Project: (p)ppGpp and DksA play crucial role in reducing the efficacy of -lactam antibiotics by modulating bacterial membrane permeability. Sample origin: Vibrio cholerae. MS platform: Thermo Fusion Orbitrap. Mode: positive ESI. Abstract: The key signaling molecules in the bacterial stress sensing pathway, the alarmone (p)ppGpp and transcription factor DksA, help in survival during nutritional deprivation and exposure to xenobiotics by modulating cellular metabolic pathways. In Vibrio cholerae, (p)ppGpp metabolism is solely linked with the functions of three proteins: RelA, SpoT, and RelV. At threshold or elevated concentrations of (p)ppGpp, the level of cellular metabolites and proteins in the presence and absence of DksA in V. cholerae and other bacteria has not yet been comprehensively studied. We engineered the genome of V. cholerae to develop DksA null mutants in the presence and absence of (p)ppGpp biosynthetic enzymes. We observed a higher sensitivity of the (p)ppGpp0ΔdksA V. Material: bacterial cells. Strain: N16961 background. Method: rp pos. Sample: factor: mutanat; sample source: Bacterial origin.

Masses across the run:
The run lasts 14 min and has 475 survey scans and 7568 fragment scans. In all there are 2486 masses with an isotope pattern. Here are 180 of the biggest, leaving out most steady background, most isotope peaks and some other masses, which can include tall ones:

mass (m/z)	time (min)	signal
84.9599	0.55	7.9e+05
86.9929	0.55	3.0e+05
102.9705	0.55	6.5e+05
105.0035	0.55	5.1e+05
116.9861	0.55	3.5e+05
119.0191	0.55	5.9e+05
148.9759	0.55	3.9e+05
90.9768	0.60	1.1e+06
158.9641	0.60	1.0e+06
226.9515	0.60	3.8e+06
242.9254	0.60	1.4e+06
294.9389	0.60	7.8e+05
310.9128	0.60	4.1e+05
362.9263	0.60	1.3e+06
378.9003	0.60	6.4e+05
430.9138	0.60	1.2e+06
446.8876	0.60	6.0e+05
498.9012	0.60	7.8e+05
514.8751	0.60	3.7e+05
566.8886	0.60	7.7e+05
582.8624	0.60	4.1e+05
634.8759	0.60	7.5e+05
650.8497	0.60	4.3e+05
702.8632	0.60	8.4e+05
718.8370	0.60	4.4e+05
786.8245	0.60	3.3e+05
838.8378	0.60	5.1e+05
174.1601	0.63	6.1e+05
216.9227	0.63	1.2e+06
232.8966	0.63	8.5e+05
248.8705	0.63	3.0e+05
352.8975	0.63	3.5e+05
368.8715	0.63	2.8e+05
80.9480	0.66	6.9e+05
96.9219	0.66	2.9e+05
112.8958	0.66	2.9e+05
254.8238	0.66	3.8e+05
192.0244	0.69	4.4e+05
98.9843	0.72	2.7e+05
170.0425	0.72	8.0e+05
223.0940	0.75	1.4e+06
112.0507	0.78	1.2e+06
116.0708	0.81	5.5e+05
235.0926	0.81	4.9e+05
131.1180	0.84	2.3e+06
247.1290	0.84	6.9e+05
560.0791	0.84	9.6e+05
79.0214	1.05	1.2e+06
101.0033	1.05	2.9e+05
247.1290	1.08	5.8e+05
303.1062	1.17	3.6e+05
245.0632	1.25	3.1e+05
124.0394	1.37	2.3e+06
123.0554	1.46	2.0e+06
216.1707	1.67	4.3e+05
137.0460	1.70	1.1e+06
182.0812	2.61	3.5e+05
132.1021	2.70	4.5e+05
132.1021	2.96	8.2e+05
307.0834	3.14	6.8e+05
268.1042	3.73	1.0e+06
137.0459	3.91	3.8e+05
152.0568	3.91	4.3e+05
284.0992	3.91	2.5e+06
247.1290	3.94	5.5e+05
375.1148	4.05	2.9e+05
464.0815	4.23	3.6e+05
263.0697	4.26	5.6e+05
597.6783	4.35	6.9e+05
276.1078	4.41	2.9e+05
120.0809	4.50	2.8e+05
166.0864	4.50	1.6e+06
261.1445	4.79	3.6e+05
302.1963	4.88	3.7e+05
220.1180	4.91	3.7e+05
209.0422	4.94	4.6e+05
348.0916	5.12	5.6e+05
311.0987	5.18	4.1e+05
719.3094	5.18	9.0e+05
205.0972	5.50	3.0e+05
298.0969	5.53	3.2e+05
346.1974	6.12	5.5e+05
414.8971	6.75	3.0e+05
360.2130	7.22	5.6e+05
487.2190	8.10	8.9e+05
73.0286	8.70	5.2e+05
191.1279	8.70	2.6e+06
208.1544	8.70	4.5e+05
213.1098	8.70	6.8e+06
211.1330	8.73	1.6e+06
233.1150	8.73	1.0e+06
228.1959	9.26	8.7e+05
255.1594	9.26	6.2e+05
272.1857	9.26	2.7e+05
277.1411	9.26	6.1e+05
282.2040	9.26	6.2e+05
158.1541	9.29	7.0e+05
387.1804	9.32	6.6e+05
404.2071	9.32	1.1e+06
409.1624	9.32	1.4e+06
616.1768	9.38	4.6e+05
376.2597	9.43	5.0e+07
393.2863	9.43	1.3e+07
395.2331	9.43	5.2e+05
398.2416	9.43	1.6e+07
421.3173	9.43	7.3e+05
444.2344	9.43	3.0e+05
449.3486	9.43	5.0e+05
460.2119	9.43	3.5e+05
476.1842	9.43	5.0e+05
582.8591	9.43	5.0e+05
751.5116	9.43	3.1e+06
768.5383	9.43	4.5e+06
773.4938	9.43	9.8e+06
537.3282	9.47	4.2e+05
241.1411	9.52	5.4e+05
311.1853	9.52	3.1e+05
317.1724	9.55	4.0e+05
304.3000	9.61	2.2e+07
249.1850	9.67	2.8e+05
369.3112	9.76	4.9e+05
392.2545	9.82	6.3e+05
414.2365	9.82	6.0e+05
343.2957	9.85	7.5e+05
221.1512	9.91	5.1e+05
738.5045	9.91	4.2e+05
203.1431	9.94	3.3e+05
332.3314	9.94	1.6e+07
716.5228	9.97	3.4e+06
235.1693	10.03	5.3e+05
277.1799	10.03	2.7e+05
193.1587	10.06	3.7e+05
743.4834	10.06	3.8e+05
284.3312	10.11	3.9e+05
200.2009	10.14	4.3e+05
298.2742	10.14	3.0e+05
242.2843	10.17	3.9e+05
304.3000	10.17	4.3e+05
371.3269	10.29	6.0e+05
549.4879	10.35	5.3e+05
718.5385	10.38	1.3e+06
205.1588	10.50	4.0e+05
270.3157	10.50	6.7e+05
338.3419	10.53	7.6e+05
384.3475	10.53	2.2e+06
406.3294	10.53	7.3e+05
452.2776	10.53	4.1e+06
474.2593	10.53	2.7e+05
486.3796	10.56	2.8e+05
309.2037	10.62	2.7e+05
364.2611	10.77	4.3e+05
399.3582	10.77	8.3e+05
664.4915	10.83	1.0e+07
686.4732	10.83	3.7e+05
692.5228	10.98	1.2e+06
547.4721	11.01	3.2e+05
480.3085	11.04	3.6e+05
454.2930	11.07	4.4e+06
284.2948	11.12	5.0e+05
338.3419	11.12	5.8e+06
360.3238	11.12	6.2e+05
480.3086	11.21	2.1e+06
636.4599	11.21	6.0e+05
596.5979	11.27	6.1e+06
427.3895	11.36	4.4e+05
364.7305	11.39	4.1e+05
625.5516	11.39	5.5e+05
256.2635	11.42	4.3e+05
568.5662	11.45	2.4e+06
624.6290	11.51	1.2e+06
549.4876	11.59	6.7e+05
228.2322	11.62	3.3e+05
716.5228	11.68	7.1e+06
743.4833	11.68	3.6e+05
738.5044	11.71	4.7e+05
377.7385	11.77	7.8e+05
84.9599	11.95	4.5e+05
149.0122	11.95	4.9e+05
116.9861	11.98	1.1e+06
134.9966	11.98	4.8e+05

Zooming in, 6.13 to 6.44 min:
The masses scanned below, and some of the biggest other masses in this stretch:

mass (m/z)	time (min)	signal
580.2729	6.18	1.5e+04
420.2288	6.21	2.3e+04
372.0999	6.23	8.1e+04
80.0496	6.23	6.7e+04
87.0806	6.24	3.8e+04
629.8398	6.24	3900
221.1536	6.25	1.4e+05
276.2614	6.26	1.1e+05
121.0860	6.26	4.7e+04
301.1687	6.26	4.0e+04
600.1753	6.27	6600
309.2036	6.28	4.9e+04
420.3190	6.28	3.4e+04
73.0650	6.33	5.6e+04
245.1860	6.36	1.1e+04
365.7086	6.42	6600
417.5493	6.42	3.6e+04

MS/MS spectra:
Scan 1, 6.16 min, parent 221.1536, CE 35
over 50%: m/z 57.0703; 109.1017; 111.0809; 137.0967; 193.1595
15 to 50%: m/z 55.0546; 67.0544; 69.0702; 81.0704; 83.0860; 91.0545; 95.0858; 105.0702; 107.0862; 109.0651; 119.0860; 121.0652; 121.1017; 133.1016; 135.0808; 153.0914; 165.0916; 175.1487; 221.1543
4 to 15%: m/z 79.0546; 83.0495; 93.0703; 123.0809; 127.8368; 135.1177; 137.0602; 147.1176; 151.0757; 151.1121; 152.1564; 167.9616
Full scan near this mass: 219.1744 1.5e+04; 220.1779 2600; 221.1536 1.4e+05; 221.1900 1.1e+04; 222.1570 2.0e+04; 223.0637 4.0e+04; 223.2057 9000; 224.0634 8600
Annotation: Composition C14H21O2+; not identified further.
Assigned peaks:
- 221.1543 C14H21O2+ precursor
- 193.1595 C13H21O+
- 175.1487 C13H19+
- 165.0916 C10H13O2+
- 153.0914 C9H13O2+
- 151.1121 C10H15O+
- 151.0757 C9H11O2+
- 147.1176 C11H15+
- 137.0967 C9H13O+
- 137.0602 C8H9O2+
- 135.1177 C10H15+
- 135.0808 C9H11O+
- 133.1016 C10H13+
- 123.0809 C8H11O+
- 121.1017 C9H13+
- 121.0652 C8H9O+
- 119.0860 C9H11+
- 111.0809 C7H11O+
- 109.1017 C8H13+
- 109.0651 C7H9O+
- 107.0862 C8H11+
- 105.0702 C8H9+
- 95.0858 C7H11+
- 93.0703 C7H9+
- 91.0545 C7H7+
- 83.0860 C6H11+
- 83.0495 C5H7O+
- 81.0704 C6H9+
- 79.0546 C6H7+
- 69.0702 C5H9+
- 67.0544 C5H7+
- 57.0703 C4H9+
- 55.0546 C4H7+

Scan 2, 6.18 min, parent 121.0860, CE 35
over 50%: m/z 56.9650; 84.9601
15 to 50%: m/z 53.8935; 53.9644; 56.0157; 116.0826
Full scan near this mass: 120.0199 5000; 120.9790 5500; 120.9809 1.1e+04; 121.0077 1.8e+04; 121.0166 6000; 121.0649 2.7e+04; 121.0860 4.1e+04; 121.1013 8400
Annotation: Ion C5H13O3+, likely [M+H]+ of C5H12O3; structure open. Much of the strong signal is not assigned to this ion. The spectrum may be mixed.

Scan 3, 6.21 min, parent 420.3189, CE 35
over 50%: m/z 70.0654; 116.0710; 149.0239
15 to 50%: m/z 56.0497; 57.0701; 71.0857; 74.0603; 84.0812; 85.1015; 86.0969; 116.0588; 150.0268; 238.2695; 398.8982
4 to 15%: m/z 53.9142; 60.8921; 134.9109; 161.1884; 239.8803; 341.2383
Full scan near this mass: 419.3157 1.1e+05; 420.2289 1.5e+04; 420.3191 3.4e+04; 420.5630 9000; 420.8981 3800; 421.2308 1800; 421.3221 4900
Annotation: Fragments with one fitting formula: 116.0710 C5H10NO2+, 86.0969 C5H12N+, 85.1015 C6H13+, 84.0812 C5H10N+, 74.0603 C3H8NO+, 71.0857 C5H11+, 70.0654 C4H8N+, 57.0701 C4H9+, 56.0497 C3H6N+.

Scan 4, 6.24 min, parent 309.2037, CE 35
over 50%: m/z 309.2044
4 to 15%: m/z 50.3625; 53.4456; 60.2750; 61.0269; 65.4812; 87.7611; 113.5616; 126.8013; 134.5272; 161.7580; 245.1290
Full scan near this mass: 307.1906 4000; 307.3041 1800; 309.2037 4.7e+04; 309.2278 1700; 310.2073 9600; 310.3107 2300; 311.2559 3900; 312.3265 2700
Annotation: Composition C16H30NaO4+; not identified further. This ion alone may not settle the call.

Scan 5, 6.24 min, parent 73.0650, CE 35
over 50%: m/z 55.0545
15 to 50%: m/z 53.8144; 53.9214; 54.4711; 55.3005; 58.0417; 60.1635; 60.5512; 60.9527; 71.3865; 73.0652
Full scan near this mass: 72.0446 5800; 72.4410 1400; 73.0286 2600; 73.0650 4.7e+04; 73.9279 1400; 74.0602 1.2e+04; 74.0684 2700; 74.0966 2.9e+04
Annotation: Ion C4H9O+, likely [M+H]+ of C4H8O; structure open. Much of the strong signal is not assigned to this ion.

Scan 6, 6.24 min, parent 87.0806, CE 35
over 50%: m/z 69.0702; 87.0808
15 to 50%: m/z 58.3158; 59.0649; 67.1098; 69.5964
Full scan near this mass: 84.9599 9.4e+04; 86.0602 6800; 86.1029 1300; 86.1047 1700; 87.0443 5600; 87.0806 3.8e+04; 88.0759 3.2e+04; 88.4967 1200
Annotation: Composition C5H11O+; not identified further. Much of the strong signal is not assigned to this ion.

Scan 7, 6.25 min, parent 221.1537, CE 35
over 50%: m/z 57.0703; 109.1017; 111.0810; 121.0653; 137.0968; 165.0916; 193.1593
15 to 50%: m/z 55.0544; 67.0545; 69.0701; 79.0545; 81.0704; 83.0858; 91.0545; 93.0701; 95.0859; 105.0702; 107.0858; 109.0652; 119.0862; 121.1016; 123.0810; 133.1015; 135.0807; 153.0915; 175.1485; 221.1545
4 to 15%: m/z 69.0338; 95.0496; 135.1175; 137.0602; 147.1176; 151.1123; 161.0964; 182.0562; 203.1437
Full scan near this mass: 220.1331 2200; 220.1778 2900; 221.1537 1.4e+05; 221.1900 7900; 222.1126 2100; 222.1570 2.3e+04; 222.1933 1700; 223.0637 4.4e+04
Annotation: Composition C14H21O2+; not identified further.
Assigned peaks:
- 221.1545 C14H21O2+ precursor
- 203.1437 C14H19O+
- 193.1593 C13H21O+
- 175.1485 C13H19+
- 165.0916 C10H13O2+
- 161.0964 C11H13O+
- 153.0915 C9H13O2+
- 151.1123 C10H15O+
- 147.1176 C11H15+
- 137.0968 C9H13O+
- 137.0602 C8H9O2+
- 135.1175 C10H15+
- 135.0807 C9H11O+
- 133.1015 C10H13+
- 123.0810 C8H11O+
- 121.1016 C9H13+
- 121.0653 C8H9O+
- 119.0862 C9H11+
- 111.0810 C7H11O+
- 109.1017 C8H13+
- 109.0652 C7H9O+
- 107.0858 C8H11+
- 105.0702 C8H9+
- 95.0859 C7H11+
- 95.0496 C6H7O+
- 93.0701 C7H9+
- 91.0545 C7H7+
- 83.0858 C6H11+
- 81.0704 C6H9+
- 79.0545 C6H7+
- 69.0701 C5H9+
- 69.0338 C4H5O+
- 67.0545 C5H7+
- 57.0703 C4H9+
- 55.0544 C4H7+

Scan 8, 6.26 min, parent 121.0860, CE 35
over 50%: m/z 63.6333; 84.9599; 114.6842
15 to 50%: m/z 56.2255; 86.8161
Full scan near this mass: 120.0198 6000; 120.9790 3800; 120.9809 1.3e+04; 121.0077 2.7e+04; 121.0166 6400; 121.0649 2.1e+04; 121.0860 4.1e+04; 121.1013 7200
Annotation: Composition C5H13O3+; not identified further. This scan alone may not settle the call. Much of the strong signal is not assigned to this ion. The spectrum may be mixed.

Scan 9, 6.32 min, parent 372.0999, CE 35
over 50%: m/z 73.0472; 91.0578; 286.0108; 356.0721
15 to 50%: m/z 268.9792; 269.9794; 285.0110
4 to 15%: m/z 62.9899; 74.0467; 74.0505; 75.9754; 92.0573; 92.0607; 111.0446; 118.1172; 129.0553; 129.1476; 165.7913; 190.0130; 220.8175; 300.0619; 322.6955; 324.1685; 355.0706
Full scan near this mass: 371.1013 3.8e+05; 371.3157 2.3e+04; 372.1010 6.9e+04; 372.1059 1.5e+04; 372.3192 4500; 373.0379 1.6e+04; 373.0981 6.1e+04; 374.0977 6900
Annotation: Fragments with one fitting formula: 129.0553 C6H9O3+, 111.0446 C6H7O2+.

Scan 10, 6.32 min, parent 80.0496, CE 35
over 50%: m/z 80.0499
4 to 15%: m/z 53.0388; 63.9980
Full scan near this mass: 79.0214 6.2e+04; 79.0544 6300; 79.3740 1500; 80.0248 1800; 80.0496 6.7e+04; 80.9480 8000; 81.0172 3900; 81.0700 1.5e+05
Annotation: Best ion formula, uncertain: C5H6N+.

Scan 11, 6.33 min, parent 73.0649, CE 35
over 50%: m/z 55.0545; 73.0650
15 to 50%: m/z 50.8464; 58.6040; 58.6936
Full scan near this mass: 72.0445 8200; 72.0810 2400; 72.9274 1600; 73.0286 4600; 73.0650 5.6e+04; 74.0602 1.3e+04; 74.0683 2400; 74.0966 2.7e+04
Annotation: Composition C4H9O+; not identified further. This scan alone may not settle the call.
Chance of each structure for C4H8O [M+H]+:
- 13% 2-methylpropanal, CC(C)C=O
- 6% Butanone, CCC(C)=O
- 81% not listed
Assigned peaks:
- 73.0650 C4H9O+ precursor
- 55.0545 C4H7+

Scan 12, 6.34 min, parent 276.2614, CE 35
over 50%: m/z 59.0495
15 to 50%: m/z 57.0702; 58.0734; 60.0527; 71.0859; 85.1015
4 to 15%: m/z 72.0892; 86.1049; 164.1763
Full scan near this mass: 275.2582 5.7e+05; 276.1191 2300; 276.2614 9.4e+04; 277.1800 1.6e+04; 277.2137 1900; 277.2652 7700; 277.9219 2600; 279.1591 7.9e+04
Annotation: Ion C16H35O3+, likely [M+H]+ of C16H34O3; structure open. What was isolated is the M+1 isotope of that ion.

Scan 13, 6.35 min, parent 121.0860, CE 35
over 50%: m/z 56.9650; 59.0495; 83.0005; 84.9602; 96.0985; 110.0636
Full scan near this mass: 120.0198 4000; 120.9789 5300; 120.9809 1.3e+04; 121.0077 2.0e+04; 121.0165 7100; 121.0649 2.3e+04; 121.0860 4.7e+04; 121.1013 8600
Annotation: Ion C5H13O3+, likely [M+H]+ of C5H12O3; structure open. Much of the strong signal is not assigned to this ion. The spectrum may be mixed.

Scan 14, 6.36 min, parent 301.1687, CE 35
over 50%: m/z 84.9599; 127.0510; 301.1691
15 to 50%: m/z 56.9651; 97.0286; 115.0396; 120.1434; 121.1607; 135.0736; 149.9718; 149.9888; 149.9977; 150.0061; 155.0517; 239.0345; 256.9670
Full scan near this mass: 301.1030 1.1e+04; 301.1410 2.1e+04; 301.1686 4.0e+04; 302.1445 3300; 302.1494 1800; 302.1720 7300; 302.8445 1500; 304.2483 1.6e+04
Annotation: Fragments with one fitting formula: 127.0510 C5H7N2O2+, 97.0286 C5H5O2+.

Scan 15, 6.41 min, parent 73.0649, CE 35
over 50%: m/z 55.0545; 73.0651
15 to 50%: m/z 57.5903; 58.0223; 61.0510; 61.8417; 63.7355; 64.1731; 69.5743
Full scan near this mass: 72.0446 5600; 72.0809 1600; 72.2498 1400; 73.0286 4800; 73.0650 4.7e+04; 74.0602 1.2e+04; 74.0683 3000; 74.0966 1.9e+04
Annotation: Ion C4H9O+, likely [M+H]+ of C4H8O; structure open. Much of the strong signal is not assigned to this ion.

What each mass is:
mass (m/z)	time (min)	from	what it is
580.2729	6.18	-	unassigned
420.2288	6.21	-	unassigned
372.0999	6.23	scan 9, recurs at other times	unassigned (perhaps background, or a peak's tail)
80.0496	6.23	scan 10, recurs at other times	tentatively C5H6N+ (perhaps background, or a peak's tail)
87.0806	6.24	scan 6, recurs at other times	probably C5H11O+ (the spectrum may be mixed) (perhaps background, or a peak's tail)
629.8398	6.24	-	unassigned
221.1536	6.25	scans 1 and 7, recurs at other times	C14H21O2+ (perhaps background, or a peak's tail)
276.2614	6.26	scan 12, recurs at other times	perhaps an isotope peak of C16H35O3+ (perhaps background, or a peak's tail)
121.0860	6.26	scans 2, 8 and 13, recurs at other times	probably C5H12O3 [M+H]+ (the spectrum may be mixed) (perhaps background, or a peak's tail)
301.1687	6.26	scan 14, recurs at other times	unassigned (perhaps background, or a peak's tail)
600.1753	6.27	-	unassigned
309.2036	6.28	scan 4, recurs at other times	probably C16H30NaO4+ (perhaps background, or a peak's tail)
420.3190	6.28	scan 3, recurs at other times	unassigned (perhaps background, or a peak's tail)
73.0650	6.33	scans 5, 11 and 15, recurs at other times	probably C4H8O [M+H]+ (the spectrum may be mixed) (perhaps background, or a peak's tail)
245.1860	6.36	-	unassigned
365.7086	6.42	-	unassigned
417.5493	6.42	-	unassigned